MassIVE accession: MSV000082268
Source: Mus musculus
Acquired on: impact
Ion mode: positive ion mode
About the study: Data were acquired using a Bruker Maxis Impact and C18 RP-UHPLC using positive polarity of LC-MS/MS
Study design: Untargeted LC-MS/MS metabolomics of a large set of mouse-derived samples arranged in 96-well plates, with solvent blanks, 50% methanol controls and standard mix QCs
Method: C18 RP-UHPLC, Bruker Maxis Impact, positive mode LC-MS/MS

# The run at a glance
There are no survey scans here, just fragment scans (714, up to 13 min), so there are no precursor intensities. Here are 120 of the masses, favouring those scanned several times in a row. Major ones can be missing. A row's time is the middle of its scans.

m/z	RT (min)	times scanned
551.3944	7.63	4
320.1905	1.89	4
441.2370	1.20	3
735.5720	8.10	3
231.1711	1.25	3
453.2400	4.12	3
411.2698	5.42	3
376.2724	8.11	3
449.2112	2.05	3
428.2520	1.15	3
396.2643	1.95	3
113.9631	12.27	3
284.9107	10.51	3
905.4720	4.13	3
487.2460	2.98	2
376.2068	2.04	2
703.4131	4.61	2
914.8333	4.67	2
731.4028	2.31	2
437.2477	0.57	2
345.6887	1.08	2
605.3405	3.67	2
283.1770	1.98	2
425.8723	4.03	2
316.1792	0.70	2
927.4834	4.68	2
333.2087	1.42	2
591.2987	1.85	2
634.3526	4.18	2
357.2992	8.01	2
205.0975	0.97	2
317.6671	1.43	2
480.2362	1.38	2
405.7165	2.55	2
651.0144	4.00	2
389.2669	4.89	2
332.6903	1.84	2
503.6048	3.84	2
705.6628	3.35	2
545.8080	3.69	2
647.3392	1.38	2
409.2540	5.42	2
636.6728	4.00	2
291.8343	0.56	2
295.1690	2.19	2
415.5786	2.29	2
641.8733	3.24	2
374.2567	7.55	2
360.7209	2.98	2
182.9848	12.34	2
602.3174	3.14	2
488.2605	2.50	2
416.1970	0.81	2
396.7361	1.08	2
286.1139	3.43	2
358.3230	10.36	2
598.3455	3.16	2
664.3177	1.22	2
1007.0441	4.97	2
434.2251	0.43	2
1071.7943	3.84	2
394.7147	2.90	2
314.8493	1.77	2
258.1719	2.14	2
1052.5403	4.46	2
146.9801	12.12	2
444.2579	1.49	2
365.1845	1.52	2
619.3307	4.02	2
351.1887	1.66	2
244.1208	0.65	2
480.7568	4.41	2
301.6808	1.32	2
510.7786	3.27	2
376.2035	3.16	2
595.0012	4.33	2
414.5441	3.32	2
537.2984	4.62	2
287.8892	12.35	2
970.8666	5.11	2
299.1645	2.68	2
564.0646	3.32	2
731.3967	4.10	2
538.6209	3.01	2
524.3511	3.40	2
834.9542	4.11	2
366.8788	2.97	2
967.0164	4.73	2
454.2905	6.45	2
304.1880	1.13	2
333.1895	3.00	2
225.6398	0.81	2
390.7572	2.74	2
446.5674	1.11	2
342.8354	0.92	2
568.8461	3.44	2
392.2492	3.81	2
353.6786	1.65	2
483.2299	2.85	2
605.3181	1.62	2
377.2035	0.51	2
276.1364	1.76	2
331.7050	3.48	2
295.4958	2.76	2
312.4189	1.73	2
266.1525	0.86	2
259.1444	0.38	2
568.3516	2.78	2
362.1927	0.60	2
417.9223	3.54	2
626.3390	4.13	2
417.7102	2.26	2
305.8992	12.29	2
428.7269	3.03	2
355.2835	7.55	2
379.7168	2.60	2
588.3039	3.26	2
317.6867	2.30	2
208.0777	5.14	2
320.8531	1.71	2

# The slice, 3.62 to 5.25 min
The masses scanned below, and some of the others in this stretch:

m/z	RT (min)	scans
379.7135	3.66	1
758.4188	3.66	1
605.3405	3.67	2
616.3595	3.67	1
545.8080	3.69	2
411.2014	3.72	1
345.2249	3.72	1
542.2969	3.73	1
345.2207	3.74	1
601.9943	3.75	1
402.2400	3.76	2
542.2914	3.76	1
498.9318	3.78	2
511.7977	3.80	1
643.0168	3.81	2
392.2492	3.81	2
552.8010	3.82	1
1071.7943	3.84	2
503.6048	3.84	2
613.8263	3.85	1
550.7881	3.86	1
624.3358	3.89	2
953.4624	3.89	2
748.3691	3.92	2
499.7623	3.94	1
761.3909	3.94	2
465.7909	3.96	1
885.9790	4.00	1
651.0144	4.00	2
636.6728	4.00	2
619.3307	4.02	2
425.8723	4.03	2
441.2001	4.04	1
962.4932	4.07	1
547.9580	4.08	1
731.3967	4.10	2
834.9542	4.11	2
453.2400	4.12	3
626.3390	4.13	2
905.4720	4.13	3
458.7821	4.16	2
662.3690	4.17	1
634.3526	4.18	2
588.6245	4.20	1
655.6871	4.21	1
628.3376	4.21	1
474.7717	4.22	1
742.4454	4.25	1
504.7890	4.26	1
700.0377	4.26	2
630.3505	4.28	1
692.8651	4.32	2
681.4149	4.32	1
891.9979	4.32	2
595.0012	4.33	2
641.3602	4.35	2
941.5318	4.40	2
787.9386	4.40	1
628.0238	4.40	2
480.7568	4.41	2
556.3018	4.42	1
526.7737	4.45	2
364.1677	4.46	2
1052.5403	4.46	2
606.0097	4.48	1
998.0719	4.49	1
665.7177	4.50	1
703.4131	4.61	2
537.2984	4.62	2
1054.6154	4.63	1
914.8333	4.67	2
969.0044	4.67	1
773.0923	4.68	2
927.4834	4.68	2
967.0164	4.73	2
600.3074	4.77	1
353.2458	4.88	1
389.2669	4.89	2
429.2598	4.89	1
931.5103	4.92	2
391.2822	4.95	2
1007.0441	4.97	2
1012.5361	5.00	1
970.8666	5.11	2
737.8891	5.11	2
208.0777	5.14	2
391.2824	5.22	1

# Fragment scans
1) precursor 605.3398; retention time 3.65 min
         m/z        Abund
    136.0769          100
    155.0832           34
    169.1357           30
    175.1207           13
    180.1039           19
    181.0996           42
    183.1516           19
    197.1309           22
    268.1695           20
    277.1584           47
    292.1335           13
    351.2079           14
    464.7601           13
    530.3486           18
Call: Not annotated.

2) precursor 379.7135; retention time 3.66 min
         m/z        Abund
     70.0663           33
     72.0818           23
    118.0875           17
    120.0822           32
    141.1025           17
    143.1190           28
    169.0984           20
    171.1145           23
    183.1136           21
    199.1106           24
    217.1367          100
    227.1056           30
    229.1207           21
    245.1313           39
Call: Low-mass fragments fit 141.1025 C7H13N2O+, 72.0818 C4H10N+, 70.0663 C4H8N+. Often a marker: 70.0663 (proline immonium); isomers are possible.

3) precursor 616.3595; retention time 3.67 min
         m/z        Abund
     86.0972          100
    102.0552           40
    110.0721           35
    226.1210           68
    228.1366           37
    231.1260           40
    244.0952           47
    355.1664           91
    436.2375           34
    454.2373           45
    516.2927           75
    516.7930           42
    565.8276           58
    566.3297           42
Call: Formula candidates: C31H55NO9P+, score 0.15. Low-mass fragments fit 102.0552 C4H8NO2+, 86.0972 C5H12N+. Often a marker: 86.0972 (leucine or isoleucine immonium); isomers are possible.

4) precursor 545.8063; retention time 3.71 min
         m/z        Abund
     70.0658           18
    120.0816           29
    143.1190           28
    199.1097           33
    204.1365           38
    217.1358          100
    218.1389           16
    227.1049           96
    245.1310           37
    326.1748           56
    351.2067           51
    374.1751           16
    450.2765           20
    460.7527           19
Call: Low-mass fragments fit 70.0658 C4H8N+. Often a marker: 70.0658 (proline immonium); isomers are possible.

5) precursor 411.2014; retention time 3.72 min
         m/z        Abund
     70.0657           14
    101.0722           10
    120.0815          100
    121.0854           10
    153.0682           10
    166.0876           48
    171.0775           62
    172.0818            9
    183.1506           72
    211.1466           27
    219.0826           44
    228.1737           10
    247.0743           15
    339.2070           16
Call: Low-mass fragments fit 70.0657 C4H8N+.

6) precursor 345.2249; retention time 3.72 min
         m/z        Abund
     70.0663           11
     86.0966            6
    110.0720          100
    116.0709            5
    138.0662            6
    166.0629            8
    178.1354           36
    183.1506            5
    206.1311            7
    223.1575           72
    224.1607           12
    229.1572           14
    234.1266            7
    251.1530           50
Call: Low-mass fragments fit 116.0709 C5H10NO2+, 86.0966 C5H12N+, 70.0663 C4H8N+.

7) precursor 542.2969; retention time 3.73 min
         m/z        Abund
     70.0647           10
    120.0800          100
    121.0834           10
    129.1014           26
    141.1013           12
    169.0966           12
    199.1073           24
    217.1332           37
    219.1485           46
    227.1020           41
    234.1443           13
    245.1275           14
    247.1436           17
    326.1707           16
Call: Low-mass fragments fit 70.0647 C4H8N+.

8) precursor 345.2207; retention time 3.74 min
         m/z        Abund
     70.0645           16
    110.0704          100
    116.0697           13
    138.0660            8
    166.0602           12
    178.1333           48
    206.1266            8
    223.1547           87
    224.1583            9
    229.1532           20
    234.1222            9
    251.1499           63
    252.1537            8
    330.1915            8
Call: Probably not a sample metabolite as such: magnesium adduct ion, MgC13H34N2O5Na+.

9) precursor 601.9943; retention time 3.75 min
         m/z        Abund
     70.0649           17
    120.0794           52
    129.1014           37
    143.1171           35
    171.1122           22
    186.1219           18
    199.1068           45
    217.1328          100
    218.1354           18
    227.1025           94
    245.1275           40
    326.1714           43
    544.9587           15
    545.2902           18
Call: Low-mass fragments fit 70.0649 C4H8N+. Often a marker: 70.0649 (proline immonium); isomers are possible.

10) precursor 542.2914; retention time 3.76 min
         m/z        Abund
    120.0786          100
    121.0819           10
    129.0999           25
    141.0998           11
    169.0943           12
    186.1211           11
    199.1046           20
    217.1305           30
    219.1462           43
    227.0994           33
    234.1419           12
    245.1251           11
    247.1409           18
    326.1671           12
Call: No confident match or formula.

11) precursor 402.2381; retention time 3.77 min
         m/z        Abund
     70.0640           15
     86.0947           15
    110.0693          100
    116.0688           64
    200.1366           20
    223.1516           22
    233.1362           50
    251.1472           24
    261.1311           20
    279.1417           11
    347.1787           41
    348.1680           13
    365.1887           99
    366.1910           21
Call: Low-mass fragments fit 116.0688 C5H10NO2+, 86.0947 C5H12N+, 70.0640 C4H8N+. Often a marker: 86.0947 (leucine or isoleucine immonium), 70.0640 (proline immonium); isomers are possible.

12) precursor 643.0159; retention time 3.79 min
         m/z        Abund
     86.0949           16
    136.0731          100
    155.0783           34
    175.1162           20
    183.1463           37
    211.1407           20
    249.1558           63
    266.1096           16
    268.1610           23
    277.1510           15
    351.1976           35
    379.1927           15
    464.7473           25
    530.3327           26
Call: Low-mass fragments fit 86.0949 C5H12N+. Often a marker: 86.0949 (leucine or isoleucine immonium); isomers are possible.

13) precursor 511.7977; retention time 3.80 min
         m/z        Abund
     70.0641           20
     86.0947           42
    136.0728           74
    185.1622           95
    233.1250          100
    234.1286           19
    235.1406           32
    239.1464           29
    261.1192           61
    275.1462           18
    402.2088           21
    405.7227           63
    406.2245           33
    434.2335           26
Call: Low-mass fragments fit 86.0947 C5H12N+, 70.0641 C4H8N+. Often a marker: 86.0947 (leucine or isoleucine immonium), 70.0641 (proline immonium); isomers are possible.

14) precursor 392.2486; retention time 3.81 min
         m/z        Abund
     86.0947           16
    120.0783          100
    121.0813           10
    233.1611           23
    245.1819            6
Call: Ion C21H34N3O4+, likely [M+H]+ of C21H33N3O4; structure open. This scan alone may not settle the call.
Structure candidates for C21H33N3O4 [M+H]+, most likely first: Phe-Ile-Ile, CCC(C)C(NC(=O)C(NC(=O)C(N)Cc1ccccc1)C(C)CC)C(=O)O, p=0.06; Phe-Leu-Ile, CCC(C)C(NC(=O)C(CC(C)C)NC(=O)C(N)Cc1ccccc1)C(=O)O, p=0.04; Ile-Phe-Ile, CCC(C)C(N)C(=O)NC(Cc1ccccc1)C(=O)NC(C(=O)O)C(C)CC, p=0.03; not listed, p=0.87
Fragment ions: 86.0947 C5H12N+; 245.1819 C12H25N2O3+ (loss of C9H9NO)

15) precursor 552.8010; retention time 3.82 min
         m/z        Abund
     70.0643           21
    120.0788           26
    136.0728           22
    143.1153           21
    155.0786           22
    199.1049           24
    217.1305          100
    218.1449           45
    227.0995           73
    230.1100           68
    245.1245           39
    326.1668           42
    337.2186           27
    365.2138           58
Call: Low-mass fragments fit 70.0643 C4H8N+. Often a marker: 70.0643 (proline immonium); isomers are possible.

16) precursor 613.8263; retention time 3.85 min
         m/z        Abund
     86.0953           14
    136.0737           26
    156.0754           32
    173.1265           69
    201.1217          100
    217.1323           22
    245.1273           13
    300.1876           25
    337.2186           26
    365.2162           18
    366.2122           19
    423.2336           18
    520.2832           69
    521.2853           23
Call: Low-mass fragments fit 86.0953 C5H12N+.

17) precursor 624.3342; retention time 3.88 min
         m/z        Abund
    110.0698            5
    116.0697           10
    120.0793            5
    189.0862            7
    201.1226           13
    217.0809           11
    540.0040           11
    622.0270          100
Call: Best ion formula, uncertain: C32H50NO11+. This spectrum alone may not be enough to confirm it. Some main peaks are unassigned, so the spectrum may be mixed.

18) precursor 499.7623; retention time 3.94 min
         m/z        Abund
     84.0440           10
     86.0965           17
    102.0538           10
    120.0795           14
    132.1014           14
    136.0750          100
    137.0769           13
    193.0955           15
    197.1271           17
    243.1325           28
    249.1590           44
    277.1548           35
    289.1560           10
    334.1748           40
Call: Low-mass fragments fit 102.0538 C4H8NO2+, 86.0965 C5H12N+, 84.0440 C4H6NO+. Often a marker: 86.0965 (leucine or isoleucine immonium); isomers are possible.

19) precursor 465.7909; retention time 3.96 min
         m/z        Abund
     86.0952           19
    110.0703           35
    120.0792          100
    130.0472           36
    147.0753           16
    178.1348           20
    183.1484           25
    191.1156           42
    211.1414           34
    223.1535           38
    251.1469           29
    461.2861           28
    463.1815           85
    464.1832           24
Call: Low-mass fragments fit 86.0952 C5H12N+. Often a marker: 86.0952 (leucine or isoleucine immonium); isomers are possible.

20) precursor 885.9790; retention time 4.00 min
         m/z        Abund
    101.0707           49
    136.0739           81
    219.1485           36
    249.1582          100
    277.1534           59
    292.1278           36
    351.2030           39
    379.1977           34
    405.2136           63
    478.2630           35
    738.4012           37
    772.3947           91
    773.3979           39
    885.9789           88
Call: Low-mass fragments fit 101.0707 C4H9N2O+.

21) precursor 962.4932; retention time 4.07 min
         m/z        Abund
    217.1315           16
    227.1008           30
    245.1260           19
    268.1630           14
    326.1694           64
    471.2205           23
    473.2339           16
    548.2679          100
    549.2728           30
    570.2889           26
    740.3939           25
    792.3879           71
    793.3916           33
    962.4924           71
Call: Ion C48H68N9O12+, likely [M+H]+ of C48H67N9O12; structure open.
Structure candidates for C48H67N9O12 [M+H]+, most likely first: CC(NC(=O)C(N)C(C)C)C(=O)N1CCCC1C(=O)NC(Cc1ccccc1)C(=O)N1CCCC1C(=O)NC(CCC(=O)O)C(=O)NC(C(=O)NC(Cc1ccccc1)C(=O)NCC(=O)O)C(C)C (in silico), p=0.14; not listed, p=0.86
Fragment ions: 217.1315 C13H17N2O+; 962.4924 C48H68N9O12+ (precursor)

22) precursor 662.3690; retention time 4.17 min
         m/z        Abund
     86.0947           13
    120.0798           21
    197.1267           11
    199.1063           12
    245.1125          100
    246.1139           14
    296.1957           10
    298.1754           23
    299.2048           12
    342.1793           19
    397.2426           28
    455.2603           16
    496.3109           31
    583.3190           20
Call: Best ion formula, uncertain: C31H53N5NaO9+. Another ion of the same compound would help confirm this.
Fragment ions: 86.0947 C5H12N+

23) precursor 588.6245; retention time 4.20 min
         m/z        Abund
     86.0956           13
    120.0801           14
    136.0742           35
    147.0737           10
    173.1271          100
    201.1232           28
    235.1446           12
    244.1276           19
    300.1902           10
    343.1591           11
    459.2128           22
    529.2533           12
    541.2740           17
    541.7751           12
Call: Low-mass fragments fit 86.0956 C5H12N+.

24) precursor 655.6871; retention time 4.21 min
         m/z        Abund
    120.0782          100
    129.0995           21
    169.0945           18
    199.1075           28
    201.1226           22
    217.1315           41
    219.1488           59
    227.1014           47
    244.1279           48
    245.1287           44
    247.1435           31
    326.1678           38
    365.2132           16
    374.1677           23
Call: Unknown.

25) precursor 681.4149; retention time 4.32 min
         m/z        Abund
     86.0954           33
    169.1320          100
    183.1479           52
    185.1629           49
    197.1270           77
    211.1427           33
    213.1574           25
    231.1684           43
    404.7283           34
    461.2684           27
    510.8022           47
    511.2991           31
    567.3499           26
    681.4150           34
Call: Best ion formula, uncertain: C33H57N6O9+.
Fragment ions: 86.0954 C5H12N+; 169.1320 C9H17N2O+; 183.1479 C10H19N2O+; 185.1629 C10H21N2O+; 197.1270 C10H17N2O2+; 211.1427 C11H19N2O2+; 213.1574 C11H21N2O2+; 231.1684 C11H23N2O3+; 681.4150 C33H57N6O9+ (precursor)

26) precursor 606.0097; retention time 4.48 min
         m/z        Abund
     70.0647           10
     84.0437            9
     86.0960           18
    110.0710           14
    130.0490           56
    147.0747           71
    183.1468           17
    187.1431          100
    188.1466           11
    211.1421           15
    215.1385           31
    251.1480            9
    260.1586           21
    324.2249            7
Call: Low-mass fragments fit 86.0960 C5H12N+, 70.0647 C4H8N+. Often a marker: 86.0960 (leucine or isoleucine immonium); isomers are possible.

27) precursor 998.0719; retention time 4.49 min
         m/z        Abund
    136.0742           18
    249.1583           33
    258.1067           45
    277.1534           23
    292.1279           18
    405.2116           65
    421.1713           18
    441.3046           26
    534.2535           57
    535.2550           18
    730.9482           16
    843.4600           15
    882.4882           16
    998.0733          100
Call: No annotation.

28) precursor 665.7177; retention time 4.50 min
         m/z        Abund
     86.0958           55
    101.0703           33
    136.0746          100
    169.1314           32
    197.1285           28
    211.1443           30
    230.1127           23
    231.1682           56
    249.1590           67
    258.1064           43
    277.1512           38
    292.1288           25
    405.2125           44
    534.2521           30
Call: Low-mass fragments fit 101.0703 C4H9N2O+, 86.0958 C5H12N+. Often a marker: 86.0958 (leucine or isoleucine immonium); isomers are possible.

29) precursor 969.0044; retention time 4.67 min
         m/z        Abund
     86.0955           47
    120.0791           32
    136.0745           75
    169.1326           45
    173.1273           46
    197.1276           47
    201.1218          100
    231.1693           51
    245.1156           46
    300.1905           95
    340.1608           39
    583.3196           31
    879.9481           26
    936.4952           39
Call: Low-mass fragments fit 86.0955 C5H12N+. Often a marker: 86.0955 (leucine or isoleucine immonium); isomers are possible.

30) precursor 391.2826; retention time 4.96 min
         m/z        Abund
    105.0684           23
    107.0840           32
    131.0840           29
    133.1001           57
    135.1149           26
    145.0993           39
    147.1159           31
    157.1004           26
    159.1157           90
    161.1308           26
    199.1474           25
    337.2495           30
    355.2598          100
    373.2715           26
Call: Ion C24H39O4+, likely [M+H]+ of C24H38O4; structure open.
Structure candidates for C24H38O4 [M+H]+, most likely first: CC(CCC(=O)O)C1CCC2C3CC(=O)C4CC(O)CCC4(C)C3CCC12C, p=0.09; 3beta,7beta-Dihydroxychol-5-en-24-oic Acid, CC(CCC(=O)O)C1CCC2C3C(O)C=C4CC(O)CCC4(C)C3CCC12C, p=0.05; not listed, p=0.86
Fragment ions: 105.0684 C8H9+; 107.0840 C8H11+; 131.0840 C10H11+; 133.1001 C10H13+; 135.1149 C10H15+; 145.0993 C11H13+; 147.1159 C11H15+; 157.1004 C12H13+; 159.1157 C12H15+; 161.1308 C12H17+; 199.1474 C15H19+ (loss of C9H20O4); 337.2495 C24H33O+ (loss of 3 H2O); 355.2598 C24H35O2+ (loss of 2 H2O); 373.2715 C24H37O3+ (loss of H2O)

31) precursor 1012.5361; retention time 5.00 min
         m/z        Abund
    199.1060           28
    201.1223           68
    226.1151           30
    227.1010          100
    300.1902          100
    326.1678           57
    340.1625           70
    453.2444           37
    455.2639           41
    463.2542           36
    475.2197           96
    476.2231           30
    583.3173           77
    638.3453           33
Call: No confident match or formula.

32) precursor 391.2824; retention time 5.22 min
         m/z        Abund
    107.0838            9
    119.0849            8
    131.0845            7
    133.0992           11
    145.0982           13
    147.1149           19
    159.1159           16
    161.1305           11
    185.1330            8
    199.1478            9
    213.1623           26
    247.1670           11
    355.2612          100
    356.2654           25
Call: Neutral formula C24H40O5 ([M+H-H2O]+); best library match cholic acid, SMILES CC(CCC(=O)O)C1CCC2C3C(O)CC4CC(O)CCC4(C)C3CC(O)C12C. The isomer Cygnocholic acid (CC(CCC(=O)O)C1CC(O)C2C3C(O)CC4CC(O)CCC4(C)C3CCC12C) fits about as well.
Fragment ions: 107.0838 C8H11+; 119.0849 C9H11+; 131.0845 C10H11+; 133.0992 C10H13+; 147.1149 C11H15+; 159.1159 C12H15+; 161.1305 C12H17+; 185.1330 C14H17+; 199.1478 C15H19+ (loss of C9H20O4); 213.1623 C16H21+ (loss of C8H18O4); 247.1670 C16H23O2+ (loss of C8H16O2); 355.2612 C24H35O2+ (loss of 2 H2O)

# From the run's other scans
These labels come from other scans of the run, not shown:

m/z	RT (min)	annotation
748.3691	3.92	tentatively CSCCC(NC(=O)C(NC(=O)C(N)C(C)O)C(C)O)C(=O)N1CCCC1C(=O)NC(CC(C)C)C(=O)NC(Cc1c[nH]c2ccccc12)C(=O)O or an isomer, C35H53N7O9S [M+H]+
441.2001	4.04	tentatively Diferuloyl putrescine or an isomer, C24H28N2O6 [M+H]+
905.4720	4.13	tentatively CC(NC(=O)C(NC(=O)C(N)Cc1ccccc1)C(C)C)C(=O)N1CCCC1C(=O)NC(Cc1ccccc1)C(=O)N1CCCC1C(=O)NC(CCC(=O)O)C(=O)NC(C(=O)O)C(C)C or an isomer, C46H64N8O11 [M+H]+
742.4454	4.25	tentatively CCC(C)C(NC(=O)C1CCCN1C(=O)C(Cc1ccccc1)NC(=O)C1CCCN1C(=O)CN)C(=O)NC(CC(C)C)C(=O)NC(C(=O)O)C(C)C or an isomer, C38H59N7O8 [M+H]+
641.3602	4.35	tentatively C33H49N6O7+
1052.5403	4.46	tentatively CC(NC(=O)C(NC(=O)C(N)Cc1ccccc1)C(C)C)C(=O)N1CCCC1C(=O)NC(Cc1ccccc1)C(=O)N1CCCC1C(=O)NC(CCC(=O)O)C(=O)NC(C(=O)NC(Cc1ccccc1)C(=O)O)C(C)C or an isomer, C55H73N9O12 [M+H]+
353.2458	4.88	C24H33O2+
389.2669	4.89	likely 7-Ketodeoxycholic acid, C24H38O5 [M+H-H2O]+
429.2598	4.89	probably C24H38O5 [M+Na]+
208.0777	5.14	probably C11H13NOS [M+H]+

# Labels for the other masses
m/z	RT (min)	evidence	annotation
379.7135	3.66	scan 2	no label
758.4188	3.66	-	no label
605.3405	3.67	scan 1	no label
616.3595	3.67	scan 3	no label
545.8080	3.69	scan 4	no label
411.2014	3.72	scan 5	no label
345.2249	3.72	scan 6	no label
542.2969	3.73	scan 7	no label
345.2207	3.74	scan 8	probably a magnesium adduct ion
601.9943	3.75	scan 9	no label
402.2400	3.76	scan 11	no label
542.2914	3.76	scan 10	no label
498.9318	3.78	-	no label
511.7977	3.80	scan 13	no label
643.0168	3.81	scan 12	no label
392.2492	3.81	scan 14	probably C21H33N3O4 [M+H]+
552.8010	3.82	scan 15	no label
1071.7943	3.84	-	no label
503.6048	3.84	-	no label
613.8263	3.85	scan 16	no label
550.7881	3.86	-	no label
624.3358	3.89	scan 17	tentatively C32H50NO11+ (the spectrum may be mixed)
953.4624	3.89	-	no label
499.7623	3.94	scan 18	no label
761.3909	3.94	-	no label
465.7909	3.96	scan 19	no label
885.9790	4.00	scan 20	no label
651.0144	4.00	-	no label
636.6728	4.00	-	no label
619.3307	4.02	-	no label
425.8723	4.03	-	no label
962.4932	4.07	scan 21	probably C48H67N9O12 [M+H]+
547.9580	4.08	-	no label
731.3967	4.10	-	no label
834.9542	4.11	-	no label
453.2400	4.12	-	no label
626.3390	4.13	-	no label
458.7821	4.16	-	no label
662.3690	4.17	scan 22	tentatively C31H53N5NaO9+
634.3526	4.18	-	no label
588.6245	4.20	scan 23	no label
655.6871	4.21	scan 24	no label
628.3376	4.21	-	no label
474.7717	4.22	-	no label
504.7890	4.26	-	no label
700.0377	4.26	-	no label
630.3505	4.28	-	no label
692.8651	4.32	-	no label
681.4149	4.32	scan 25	tentatively C33H57N6O9+
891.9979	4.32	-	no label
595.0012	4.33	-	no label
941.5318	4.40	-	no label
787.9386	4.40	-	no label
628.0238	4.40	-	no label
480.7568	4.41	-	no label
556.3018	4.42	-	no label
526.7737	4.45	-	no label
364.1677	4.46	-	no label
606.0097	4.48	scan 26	no label
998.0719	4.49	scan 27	no label
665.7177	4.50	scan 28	no label
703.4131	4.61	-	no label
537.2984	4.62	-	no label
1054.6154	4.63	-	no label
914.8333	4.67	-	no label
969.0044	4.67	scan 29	no label
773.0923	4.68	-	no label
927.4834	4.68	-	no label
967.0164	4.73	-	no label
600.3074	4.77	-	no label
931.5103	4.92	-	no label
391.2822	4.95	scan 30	probably C24H38O4 [M+H]+
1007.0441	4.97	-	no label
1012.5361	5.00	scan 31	no label
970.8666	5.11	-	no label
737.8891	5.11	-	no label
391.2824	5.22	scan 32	putatively cholic acid or an isomer, C24H40O5 [M+H-H2O]+